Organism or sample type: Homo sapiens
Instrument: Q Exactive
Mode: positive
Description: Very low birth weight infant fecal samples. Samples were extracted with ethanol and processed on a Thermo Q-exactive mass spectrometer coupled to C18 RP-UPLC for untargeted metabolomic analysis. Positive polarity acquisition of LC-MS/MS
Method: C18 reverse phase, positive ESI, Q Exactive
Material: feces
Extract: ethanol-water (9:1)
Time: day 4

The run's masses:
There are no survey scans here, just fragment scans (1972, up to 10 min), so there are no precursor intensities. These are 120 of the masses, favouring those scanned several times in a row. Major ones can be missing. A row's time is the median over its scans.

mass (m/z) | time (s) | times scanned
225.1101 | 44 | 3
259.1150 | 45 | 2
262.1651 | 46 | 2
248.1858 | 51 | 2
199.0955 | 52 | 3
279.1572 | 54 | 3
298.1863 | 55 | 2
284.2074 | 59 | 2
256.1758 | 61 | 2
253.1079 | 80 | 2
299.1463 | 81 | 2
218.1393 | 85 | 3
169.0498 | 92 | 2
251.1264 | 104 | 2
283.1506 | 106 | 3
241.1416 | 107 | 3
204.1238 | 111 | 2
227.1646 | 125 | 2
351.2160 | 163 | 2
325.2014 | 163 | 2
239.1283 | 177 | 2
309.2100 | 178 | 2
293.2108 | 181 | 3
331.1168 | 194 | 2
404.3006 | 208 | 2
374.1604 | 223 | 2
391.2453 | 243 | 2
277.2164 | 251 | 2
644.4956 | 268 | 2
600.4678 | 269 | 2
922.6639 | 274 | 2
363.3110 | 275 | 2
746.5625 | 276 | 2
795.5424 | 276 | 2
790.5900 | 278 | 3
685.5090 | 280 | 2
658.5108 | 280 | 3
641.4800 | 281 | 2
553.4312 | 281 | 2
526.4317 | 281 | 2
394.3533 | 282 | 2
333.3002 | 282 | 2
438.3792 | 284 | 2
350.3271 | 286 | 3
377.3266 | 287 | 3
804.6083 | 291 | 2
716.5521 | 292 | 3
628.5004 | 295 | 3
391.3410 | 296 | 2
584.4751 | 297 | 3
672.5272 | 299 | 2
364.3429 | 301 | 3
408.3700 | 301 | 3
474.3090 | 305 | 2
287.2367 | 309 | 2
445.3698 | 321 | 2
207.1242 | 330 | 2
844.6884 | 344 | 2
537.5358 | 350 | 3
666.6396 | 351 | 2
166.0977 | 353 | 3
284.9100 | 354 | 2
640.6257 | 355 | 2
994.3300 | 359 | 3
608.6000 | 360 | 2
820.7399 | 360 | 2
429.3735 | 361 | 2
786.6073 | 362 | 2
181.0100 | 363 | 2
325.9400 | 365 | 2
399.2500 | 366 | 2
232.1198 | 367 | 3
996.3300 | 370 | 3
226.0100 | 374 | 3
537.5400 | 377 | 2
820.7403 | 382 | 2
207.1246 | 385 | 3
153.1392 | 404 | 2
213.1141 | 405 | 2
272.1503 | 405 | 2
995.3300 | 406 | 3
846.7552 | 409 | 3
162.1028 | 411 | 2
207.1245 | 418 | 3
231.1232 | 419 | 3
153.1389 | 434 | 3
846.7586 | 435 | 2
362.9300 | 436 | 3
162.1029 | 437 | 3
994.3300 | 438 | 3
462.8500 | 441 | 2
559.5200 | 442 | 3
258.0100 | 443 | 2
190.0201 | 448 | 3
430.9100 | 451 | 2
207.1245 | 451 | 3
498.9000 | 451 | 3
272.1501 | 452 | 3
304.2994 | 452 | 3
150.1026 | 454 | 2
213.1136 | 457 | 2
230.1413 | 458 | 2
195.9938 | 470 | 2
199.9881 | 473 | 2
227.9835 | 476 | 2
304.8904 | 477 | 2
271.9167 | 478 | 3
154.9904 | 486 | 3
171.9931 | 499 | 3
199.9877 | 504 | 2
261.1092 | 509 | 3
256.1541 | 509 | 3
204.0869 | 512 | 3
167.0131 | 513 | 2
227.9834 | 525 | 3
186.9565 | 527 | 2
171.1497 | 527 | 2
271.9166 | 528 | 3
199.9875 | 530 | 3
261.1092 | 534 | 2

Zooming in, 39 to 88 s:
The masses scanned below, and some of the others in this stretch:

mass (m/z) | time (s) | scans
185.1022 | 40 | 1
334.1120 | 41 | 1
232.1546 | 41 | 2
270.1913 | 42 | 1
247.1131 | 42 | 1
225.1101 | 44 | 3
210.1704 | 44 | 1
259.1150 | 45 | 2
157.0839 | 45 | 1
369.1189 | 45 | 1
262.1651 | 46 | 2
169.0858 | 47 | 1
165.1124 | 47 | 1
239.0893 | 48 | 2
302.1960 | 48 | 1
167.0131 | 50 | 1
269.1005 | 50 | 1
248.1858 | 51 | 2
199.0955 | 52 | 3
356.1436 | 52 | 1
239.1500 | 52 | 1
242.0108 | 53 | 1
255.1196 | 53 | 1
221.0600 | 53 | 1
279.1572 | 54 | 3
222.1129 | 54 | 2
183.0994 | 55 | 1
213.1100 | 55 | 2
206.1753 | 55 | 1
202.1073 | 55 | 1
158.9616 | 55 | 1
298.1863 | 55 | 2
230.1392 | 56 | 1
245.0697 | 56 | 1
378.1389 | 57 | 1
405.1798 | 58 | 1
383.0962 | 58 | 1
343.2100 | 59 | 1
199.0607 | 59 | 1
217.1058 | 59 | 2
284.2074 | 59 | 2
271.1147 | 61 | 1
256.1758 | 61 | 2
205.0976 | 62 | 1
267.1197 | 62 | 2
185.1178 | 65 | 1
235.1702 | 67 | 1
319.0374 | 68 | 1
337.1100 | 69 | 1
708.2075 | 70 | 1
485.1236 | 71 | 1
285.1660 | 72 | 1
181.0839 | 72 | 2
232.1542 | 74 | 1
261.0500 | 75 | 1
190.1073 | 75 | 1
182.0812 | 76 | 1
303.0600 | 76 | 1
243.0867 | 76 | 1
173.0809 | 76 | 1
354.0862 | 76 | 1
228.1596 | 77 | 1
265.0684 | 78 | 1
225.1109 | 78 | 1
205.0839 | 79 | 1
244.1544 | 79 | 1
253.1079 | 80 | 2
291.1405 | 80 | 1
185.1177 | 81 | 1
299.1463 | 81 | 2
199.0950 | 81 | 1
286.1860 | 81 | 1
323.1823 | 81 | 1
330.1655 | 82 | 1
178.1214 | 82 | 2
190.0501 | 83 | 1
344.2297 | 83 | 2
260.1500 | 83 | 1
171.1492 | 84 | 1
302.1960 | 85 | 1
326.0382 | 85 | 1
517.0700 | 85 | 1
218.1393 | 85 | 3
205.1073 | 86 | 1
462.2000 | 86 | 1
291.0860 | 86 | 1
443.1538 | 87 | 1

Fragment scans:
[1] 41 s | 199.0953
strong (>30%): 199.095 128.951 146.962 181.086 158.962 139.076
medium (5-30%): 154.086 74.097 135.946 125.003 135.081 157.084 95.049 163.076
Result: Precursor loses C2H2O to 157.084. Small ions: 95.049 C6H7O+.

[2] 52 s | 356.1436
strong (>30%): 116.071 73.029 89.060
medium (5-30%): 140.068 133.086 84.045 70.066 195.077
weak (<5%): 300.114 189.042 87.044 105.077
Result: Best ion formula, uncertain: C15H22N3O7+.
Peak assignments: 195.077 C9H11N2O3+; 133.086 C6H13O3+; 116.071 C5H10NO2+; 89.060 C4H9O2+; 84.045 C4H6NO+; 73.029 C3H5O2+; 70.066 C4H8N+
Ranked candidates for C15H21N3O7 [M+H]+: O=C(O)CCC(NC(=O)C1CCC(=O)N1)C(=O)N1CCCC1C(=O)O (in silico): 0.14; other: 0.86

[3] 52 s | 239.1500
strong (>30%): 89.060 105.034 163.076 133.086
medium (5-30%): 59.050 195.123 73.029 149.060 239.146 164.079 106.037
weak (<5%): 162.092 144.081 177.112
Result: Composition C10H23O6+; not identified further. Possibly formed in the source.
Peak assignments: 195.123 C8H19O5+; 177.112 C8H17O4+; 133.086 C6H13O3+; 105.034 C7H5O+; 89.060 C4H9O2+; 73.029 C3H5O2+; 59.050 C3H7O+

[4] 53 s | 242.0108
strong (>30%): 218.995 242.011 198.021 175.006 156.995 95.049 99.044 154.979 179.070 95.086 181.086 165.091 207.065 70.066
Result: Likely iron adduct ion: FeC8H12NO4+. This scan alone may not settle the call.

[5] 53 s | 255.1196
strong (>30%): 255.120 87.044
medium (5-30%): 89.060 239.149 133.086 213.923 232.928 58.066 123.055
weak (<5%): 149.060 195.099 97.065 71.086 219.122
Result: Ion C11H20NaO5+, likely [M+Na]+ of C11H20O5; structure open. This scan alone may not settle the call.
Peak assignments: 255.120 precursor; 219.122 C10H19O5+; 195.099 C9H16NaO3+; 149.060 C9H9O2+; 133.086 C6H13O3+; 97.065 C6H9O+; 89.060 C4H9O2+; 87.044 C4H7O2+; 71.086 C5H11+

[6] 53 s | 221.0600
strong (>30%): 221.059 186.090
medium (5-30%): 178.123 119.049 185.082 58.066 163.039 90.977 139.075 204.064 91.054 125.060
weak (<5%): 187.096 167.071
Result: Composition C10H10ClN4+; not identified further. This scan alone may not settle the call.

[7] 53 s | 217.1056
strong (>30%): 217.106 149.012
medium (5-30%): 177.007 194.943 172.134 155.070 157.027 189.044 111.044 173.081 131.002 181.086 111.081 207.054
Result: Best ion formula, uncertain: C9H14N4NaO+. This scan alone may not settle the call. Much of the strong signal is not assigned to this ion.

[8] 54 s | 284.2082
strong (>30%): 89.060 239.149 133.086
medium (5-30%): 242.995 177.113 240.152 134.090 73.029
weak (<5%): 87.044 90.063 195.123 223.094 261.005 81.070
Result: [M+NH4]+ of C12H26O6; best candidate, uncertain: 3,6,9,12,15-Pentaoxaheptadecan-1-ol, CCOCCOCCOCCOCCOCCO.
Peak assignments: 239.149 C10H23O6+; 195.123 C8H19O5+; 133.086 C6H13O3+; 89.060 C4H9O2+; 87.044 C4H7O2+; 73.029 C3H5O2+
Ranked candidates for C12H26O6 [M+NH4]+: 3,6,9,12,15-Pentaoxaheptadecan-1-ol, CCOCCOCCOCCOCCOCCO: 0.55; other: 0.45

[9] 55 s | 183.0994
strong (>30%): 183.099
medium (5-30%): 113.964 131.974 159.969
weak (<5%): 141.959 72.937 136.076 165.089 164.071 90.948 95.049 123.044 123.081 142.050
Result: Best ion formula, uncertain: C6H11N6O+. This scan alone may not settle the call.

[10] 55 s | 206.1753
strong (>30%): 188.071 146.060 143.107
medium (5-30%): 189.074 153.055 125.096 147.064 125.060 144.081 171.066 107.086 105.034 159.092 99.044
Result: Composition C10H24NO3+; not identified further. This scan alone may not settle the call. Much of the strong signal is not assigned to this ion.

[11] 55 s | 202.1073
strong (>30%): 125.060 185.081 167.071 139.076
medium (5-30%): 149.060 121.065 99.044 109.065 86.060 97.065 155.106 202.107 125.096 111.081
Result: Composition C9H16NO4+; not identified further.
Peak assignments: 202.107 precursor; 185.081 C9H13O4+; 167.071 C9H11O3+; 149.060 C9H9O2+; 139.076 C8H11O2+; 125.096 C8H13O+; 125.060 C7H9O2+; 121.065 C8H9O+; 111.081 C7H11O+; 109.065 C7H9O+; 99.044 C5H7O2+; 97.065 C6H9O+

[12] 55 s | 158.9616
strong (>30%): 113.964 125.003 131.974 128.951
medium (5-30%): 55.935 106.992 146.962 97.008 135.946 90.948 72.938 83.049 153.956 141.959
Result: Likely salt cluster ion.

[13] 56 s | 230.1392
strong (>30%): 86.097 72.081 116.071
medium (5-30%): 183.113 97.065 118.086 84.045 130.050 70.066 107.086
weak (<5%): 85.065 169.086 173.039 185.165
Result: Ion C11H20NO4+, likely [M+H]+ of C11H19NO4; structure open.
Peak assignments: 169.086 C9H13O3+; 130.050 C5H8NO3+; 118.086 C5H12NO2+; 116.071 C5H10NO2+; 107.086 C8H11+; 97.065 C6H9O+; 86.097 C5H12N+; 85.065 C5H9O+; 84.045 C4H6NO+; 72.081 C4H10N+; 70.066 C4H8N+
Ranked candidates for C11H19NO4 [M+H]+: 3-methyl-2-(5-oxohexanoylamino)butanoic acid, CC(=O)CCCC(=O)NC(C(=O)O)C(C)C: 0.11; other: 0.89

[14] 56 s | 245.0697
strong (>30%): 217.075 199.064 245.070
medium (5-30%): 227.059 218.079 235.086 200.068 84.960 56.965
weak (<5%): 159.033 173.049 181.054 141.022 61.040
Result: Likely metal adduct ion.

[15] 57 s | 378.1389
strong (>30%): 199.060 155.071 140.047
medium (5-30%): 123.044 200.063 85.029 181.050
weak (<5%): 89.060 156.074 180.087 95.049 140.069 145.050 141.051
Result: Glucosyringic acid, COc1cc(C(=O)O)cc(OC)c1OC1OC(CO)C(O)C(O)C1O or a close isomer (C15H20O10, [M+NH4]+).
Peak assignments: 199.060 C9H11O5+; 181.050 C9H9O4+; 155.071 C8H11O3+; 140.047 C7H8O3+•; 123.044 C7H7O2+; 85.029 C4H5O2+
Ranked candidates for C15H20O10 [M+NH4]+: Glucosyringic acid, COc1cc(C(=O)O)cc(OC)c1OC1OC(CO)C(O)C(O)C1O: 0.40; Benzoic acid + 1O, 2MeO, O-Hex, COc1cc(C(=O)OC2OC(CO)C(O)C(O)C2O)cc(OC)c1O: 0.12; other: 0.48

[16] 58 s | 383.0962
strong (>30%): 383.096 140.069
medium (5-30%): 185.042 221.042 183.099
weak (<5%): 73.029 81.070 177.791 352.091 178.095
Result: Composition C15H20NaO10+; not identified further.
Peak assignments: 383.096 precursor; 221.042 C9H10NaO5+; 185.042 C6H10NaO5+; 183.099 C8H16NaO3+; 81.070 C6H9+; 73.029 C3H5O2+

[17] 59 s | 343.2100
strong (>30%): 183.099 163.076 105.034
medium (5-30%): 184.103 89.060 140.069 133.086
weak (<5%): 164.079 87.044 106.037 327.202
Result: Composition C16H32NaO6+; not identified further.
Peak assignments: 183.099 C8H16NaO3+; 163.076 C10H11O2+; 133.086 C6H13O3+; 105.034 C7H5O+; 89.060 C4H9O2+; 87.044 C4H7O2+

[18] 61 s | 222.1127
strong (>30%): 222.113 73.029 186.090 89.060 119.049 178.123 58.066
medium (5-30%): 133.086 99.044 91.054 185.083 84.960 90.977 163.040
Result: Composition C12H16NO3+; not identified further.
Peak assignments: 222.113 precursor; 178.123 C11H16NO+; 163.040 C9H7O3+; 119.049 C8H7O+; 99.044 C5H7O2+; 91.054 C7H7+; 73.029 C3H5O2+; 58.066 C3H8N+
Ranked candidates for C12H16NO3 [M]+: C[N+](C)(C)C(C(=O)O)C(=O)c1ccccc1 (in silico): 0.11; other: 0.89

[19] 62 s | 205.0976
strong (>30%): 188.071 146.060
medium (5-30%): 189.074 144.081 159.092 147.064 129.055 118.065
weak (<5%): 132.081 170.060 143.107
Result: Level 2: Tryptophan | C11H12N2O2 | [M+H]+ | NC(Cc1c[nH]c2ccccc12)C(=O)O The spectrum does not separate it from O=C(O)CNCc1c[nH]c2ccccc12.
Peak assignments: 188.071 C11H10NO2+; 170.060 C11H8NO+; 159.092 C10H11N2+; 146.060 C9H8NO+; 144.081 C10H10N+; 132.081 C9H10N+; 118.065 C8H8N+

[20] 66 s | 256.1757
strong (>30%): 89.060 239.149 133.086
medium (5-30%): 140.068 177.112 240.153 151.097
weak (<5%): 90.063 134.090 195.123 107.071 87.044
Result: C10H22O6, seen as [M+NH4]+; assigned to pentaethylene glycol, OCCOCCOCCOCCOCCO.
Peak assignments: 239.149 C10H23O6+; 177.112 C8H17O4+ from *CCOCCOCCOCCO; 151.097 C6H15O4+ from *OCCOCCOCCO; 133.086 C6H13O3+ from *CCOCCOCCO; 89.060 C4H9O2+ from *CCOCCO
Ranked candidates for C10H22O6 [M+NH4]+: pentaethylene glycol, OCCOCCOCCOCCOCCO: 0.91; other: 0.09

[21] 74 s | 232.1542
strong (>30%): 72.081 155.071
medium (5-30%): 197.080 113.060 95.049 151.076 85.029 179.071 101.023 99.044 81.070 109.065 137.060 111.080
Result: Composition C11H22NO4+; not identified further.
Peak assignments: 155.071 C8H11O3+; 151.076 C9H11O2+; 137.060 C8H9O2+; 113.060 C6H9O2+; 111.080 C7H11O+; 109.065 C7H9O+; 101.023 C4H5O3+; 99.044 C5H7O2+; 95.049 C6H7O+; 85.029 C4H5O2+; 81.070 C6H9+

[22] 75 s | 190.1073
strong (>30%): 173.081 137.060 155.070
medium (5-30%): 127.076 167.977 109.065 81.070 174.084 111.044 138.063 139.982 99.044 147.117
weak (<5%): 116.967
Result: Ion C8H16NO4+, likely [M+NH4]+ of C8H12O4; structure open.
Peak assignments: 173.081 C8H13O4+; 155.070 C8H11O3+; 137.060 C8H9O2+; 127.076 C7H11O2+; 111.044 C6H7O2+; 109.065 C7H9O+; 99.044 C5H7O2+; 81.070 C6H9+

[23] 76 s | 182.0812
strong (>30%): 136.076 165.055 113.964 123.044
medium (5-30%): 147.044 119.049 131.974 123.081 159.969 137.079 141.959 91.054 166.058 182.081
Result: C9H11NO3, seen as [M+H]+; assigned to Tyrosine, NC(Cc1ccc(O)cc1)C(=O)O.
Peak assignments: 182.081 precursor; 165.055 C9H9O3+; 147.044 C9H7O2+; 136.076 C8H10NO+ tyrosine immonium; 123.081 C8H11O+; 123.044 C7H7O2+; 119.049 C8H7O+; 91.054 C7H7+ benzyl/tropylium
Ranked candidates for C9H11NO3 [M+H]+: Tyrosine, NC(Cc1ccc(O)cc1)C(=O)O: 0.93; other: 0.07

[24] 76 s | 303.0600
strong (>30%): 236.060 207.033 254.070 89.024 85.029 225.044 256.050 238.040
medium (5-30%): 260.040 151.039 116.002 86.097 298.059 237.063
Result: Small ions: 89.024 C3H5O3+, 86.097 C5H12N+, 85.029 C4H5O2+.

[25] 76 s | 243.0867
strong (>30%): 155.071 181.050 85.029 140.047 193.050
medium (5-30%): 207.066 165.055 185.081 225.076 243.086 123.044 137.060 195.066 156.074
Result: Ion C11H15O6+, likely [M+H]+ of C11H14O6; structure open. Class: Organooxygen compounds.
Peak assignments: 243.086 precursor; 225.076 C11H13O5+; 207.066 C11H11O4+; 195.066 C10H11O4+; 193.050 C10H9O4+; 185.081 C9H13O4+; 181.050 C9H9O4+; 165.055 C9H9O3+; 155.071 C8H11O3+; 140.047 C7H8O3+•; 137.060 C8H9O2+; 123.044 C7H7O2+; 85.029 C4H5O2+
Ranked candidates for C11H14O6 [M+H]+: 2,3-dihydroxy-1-(4-hydroxy-3,5-dimethoxyphenyl)propan-1-one, COc1cc(C(=O)C(O)CO)cc(OC)c1O: 0.44; other: 0.56

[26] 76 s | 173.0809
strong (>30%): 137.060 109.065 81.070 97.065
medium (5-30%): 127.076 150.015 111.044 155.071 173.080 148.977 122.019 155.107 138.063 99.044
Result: Appears at about the same time as scan 22, and the two masses fit one molecule, C8H12O4, as [M+NH4]+ there and [M+H]+ here. The ion is then C8H13O4+.
Peak assignments: 173.080 precursor; 155.071 C8H11O3+; 137.060 C8H9O2+; 127.076 C7H11O2+; 111.044 C6H7O2+; 109.065 C7H9O+; 99.044 C5H7O2+; 97.065 C6H9O+; 81.070 C6H9+

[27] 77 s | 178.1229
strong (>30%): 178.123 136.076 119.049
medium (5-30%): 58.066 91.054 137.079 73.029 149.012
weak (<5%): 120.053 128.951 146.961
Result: Composition C11H16NO+; not identified further.
Peak assignments: 178.123 precursor; 136.076 C8H10NO+; 119.049 C8H7O+; 91.054 C7H7+; 58.066 C3H8N+
Ranked candidates: Deterenol, CC(C)NCC(O)c1ccc(O)cc1 as [M+H-H2O]+: 0.16; trimethyl(phenacyl)azanium, C[N+](C)(C)CC(=O)c1ccccc1 as [M]+: 0.09; other: 0.75

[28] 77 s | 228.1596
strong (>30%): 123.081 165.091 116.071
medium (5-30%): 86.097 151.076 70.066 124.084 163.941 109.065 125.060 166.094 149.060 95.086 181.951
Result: Composition C12H22NO3+; not identified further.
Peak assignments: 165.091 C10H13O2+; 151.076 C9H11O2+; 125.060 C7H9O2+; 123.081 C8H11O+; 109.065 C7H9O+; 95.086 C7H11+

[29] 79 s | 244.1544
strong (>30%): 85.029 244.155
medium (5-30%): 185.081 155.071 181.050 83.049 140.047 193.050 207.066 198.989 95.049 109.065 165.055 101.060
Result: Level 3: CAR 5:1 | C12H21NO4 | [M+H]+. Double-bond position and branching are not determined.
Peak assignments: 244.155 precursor; 185.081 C9H13O4+; 155.071 C8H11O3+; 140.047 C7H8O3+•; 109.065 C7H9O+; 101.060 C5H9O2+; 95.049 C6H7O+; 85.029 C4H5O2+; 83.049 C5H7O+

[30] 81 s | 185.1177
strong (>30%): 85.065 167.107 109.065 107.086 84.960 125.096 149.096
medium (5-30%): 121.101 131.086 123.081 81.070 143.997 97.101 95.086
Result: Composition C10H17O3+; not identified further.
Peak assignments: 167.107 C10H15O2+; 149.096 C10H13O+; 131.086 C10H11+; 125.096 C8H13O+; 123.081 C8H11O+; 121.101 C9H13+; 109.065 C7H9O+; 107.086 C8H11+; 97.101 C7H13+; 95.086 C7H11+; 85.065 C5H9O+; 81.070 C6H9+

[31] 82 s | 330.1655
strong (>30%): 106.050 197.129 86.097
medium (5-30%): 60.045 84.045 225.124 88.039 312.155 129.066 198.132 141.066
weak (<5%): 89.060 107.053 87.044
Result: Composition C14H24N3O6+; not identified further. Class: Carboxylic acids and derivatives.
Peak assignments: 312.155 C14H22N3O5+; 225.124 C11H17N2O3+; 197.129 C10H17N2O2+; 141.066 C6H9N2O2+; 129.066 C5H9N2O2+; 106.050 C3H8NO3+; 89.060 C4H9O2+; 88.039 C3H6NO2+; 86.097 C5H12N+; 84.045 C4H6NO+; 60.045 C2H6NO+
Ranked candidates: Glu-Leu-Ser, CC(C)CC(NC(=O)C(N)CCC(=O)O)C(=O)NC(CO)C(=O)O as [M+H-H2O]+: 0.12; CC(C)CC(NC(=O)C1CCC(=O)N1)C(=O)NC(CO)C(=O)O as [M+H]+ (in silico): 0.07; Glu-Ile-Ser, CCC(C)C(NC(=O)C(N)CCC(=O)O)C(=O)NC(CO)C(=O)O as [M+H-H2O]+: 0.04; other: 0.77

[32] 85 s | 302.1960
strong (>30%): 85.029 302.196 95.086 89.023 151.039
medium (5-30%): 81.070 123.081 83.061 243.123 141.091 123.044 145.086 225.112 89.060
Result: Lipid: CAR 8:1;O (C15H27NO5, [M+H]+). Only the carbons, unsaturation and extra oxygens of the chain are known.
Peak assignments: 302.196 precursor; 243.123 C12H19O5+; 225.112 C12H17O4+; 151.039 C8H7O3+; 145.086 C7H13O3+; 141.091 C8H13O2+; 123.081 C8H11O+; 123.044 C7H7O2+; 95.086 C7H11+; 89.060 C4H9O2+; 89.023 C3H5O3+; 85.029 C4H5O2+; 81.070 C6H9+

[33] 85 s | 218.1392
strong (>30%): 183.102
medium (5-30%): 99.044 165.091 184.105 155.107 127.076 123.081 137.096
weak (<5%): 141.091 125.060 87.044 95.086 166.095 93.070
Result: Ion C10H20NO4+, likely [M+NH4]+ of C10H16O4; structure open.
Peak assignments: 183.102 C10H15O3+; 165.091 C10H13O2+; 155.107 C9H15O2+; 141.091 C8H13O2+; 137.096 C9H13O+; 127.076 C7H11O2+; 123.081 C8H11O+; 99.044 C5H7O2+
Ranked candidates for C10H16O4 [M+NH4]+: 6,9-dioxo-decanoic acid, CC(=O)CCC(=O)CCCCC(=O)O: 0.18; other: 0.82

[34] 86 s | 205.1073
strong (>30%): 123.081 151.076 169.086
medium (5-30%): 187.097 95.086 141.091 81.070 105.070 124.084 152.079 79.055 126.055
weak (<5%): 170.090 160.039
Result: Ion C9H17O5+, likely [M+H]+ of C9H16O5; structure open.
Peak assignments: 187.097 C9H15O4+; 169.086 C9H13O3+; 151.076 C9H11O2+; 141.091 C8H13O2+; 123.081 C8H11O+; 105.070 C8H9+; 95.086 C7H11+; 81.070 C6H9+; 79.055 C6H7+

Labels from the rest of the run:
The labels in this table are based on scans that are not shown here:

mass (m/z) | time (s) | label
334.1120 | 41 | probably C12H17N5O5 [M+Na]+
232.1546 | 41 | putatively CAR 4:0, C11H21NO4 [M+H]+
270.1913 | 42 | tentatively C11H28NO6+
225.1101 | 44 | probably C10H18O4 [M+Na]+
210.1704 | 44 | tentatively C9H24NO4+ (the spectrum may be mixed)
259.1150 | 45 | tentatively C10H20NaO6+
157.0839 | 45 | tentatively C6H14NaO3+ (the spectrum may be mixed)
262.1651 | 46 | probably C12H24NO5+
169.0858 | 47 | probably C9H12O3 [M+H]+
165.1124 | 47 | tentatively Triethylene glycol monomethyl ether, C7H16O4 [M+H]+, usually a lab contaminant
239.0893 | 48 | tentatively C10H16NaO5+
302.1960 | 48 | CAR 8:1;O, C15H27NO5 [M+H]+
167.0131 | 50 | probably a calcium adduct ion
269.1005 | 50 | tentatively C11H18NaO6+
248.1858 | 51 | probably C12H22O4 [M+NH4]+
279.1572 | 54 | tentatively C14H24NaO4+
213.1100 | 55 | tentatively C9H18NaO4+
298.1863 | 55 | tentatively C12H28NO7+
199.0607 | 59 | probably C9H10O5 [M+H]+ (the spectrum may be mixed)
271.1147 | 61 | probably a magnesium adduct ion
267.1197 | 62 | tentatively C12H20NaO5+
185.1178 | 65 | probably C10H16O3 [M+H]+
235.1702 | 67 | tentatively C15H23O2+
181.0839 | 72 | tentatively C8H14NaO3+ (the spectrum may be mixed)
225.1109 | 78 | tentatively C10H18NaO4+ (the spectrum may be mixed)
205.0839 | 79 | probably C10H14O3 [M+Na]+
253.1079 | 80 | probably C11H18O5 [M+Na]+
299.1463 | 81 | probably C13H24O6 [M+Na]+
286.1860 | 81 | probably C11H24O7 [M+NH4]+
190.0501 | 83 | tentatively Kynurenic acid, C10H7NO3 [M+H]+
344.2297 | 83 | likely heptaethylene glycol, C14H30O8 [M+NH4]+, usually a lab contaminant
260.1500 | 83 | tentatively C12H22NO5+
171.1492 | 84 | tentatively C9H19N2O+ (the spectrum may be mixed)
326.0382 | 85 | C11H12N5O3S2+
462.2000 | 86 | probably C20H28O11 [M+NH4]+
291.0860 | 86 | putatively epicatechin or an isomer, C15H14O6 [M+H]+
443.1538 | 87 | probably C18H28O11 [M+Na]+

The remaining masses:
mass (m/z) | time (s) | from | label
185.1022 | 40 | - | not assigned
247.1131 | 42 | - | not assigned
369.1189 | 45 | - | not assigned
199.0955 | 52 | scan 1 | not assigned
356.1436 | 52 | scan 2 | tentatively C15H22N3O7+
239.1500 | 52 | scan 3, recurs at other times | C10H23O6+ (perhaps background, or a peak's tail)
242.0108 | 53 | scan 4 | probably an iron adduct ion
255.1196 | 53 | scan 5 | probably C11H20O5 [M+Na]+
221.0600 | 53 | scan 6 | probably C10H10ClN4+
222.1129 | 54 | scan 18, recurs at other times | C12H16NO3+ (perhaps background, or a peak's tail)
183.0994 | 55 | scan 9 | tentatively C6H11N6O+
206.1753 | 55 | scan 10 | probably C10H24NO3+ (the spectrum may be mixed)
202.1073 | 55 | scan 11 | C9H16NO4+
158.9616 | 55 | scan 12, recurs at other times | probably a salt cluster ion (perhaps background, or a peak's tail)
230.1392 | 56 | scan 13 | probably C11H19NO4 [M+H]+
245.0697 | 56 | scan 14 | probably a metal adduct ion
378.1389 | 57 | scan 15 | Glucosyringic acid or an isomer, C15H20O10 [M+NH4]+
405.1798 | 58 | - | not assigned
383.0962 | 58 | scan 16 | C15H20NaO10+
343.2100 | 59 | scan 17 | C16H32NaO6+
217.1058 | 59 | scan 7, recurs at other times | tentatively C9H14N4NaO+ (the spectrum may be mixed) (perhaps background, or a peak's tail)
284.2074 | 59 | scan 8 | tentatively 3,6,9,12,15-Pentaoxaheptadecan-1-ol, C12H26O6 [M+NH4]+, usually a lab contaminant
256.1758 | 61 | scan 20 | pentaethylene glycol, C10H22O6 [M+NH4]+, usually a lab contaminant
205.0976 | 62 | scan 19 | putatively Tryptophan or an isomer, C11H12N2O2 [M+H]+
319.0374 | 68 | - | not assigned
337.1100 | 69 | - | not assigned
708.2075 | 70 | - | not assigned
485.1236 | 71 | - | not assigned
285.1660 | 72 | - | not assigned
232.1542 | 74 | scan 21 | C11H22NO4+
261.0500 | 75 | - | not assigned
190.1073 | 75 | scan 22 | probably C8H12O4 [M+NH4]+
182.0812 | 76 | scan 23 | Tyrosine, C9H11NO3 [M+H]+
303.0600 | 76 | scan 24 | not assigned
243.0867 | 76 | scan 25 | probably C11H14O6 [M+H]+
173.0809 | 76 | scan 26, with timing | probably [M+H]+ of the molecule that gives 190.1073 (C8H12O4)
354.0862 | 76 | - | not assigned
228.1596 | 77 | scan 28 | C12H22NO3+
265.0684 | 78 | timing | probably [M+Na]+ of the molecule that gives 243.0867 (C11H14O6)
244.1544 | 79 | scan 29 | CAR 5:1, C12H21NO4 [M+H]+
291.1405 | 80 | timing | probably [M+Na]+ of the molecule that gives 286.1860 (C11H24O7)
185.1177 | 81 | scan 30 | C10H17O3+
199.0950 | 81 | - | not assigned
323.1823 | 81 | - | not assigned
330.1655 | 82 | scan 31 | C14H24N3O6+
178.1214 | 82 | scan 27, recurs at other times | C11H16NO+ (perhaps background, or a peak's tail)
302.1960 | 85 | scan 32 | CAR 8:1;O, C15H27NO5 [M+H]+
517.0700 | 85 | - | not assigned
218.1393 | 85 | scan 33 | probably C10H16O4 [M+NH4]+
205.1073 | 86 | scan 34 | probably C9H16O5 [M+H]+

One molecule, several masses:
- At 75 s, 2 masses probably come from one molecule, C8H12O4: 190.1073 [M+NH4]+ and 173.0809 [M+H]+.
- At 76 s, 2 masses probably come from one molecule, C11H14O6: 243.0867 [M+H]+ and 265.0684 [M+Na]+.
- At 81 s, 2 masses probably come from one molecule, C11H24O7: 286.1860 [M+NH4]+ and 291.1405 [M+Na]+.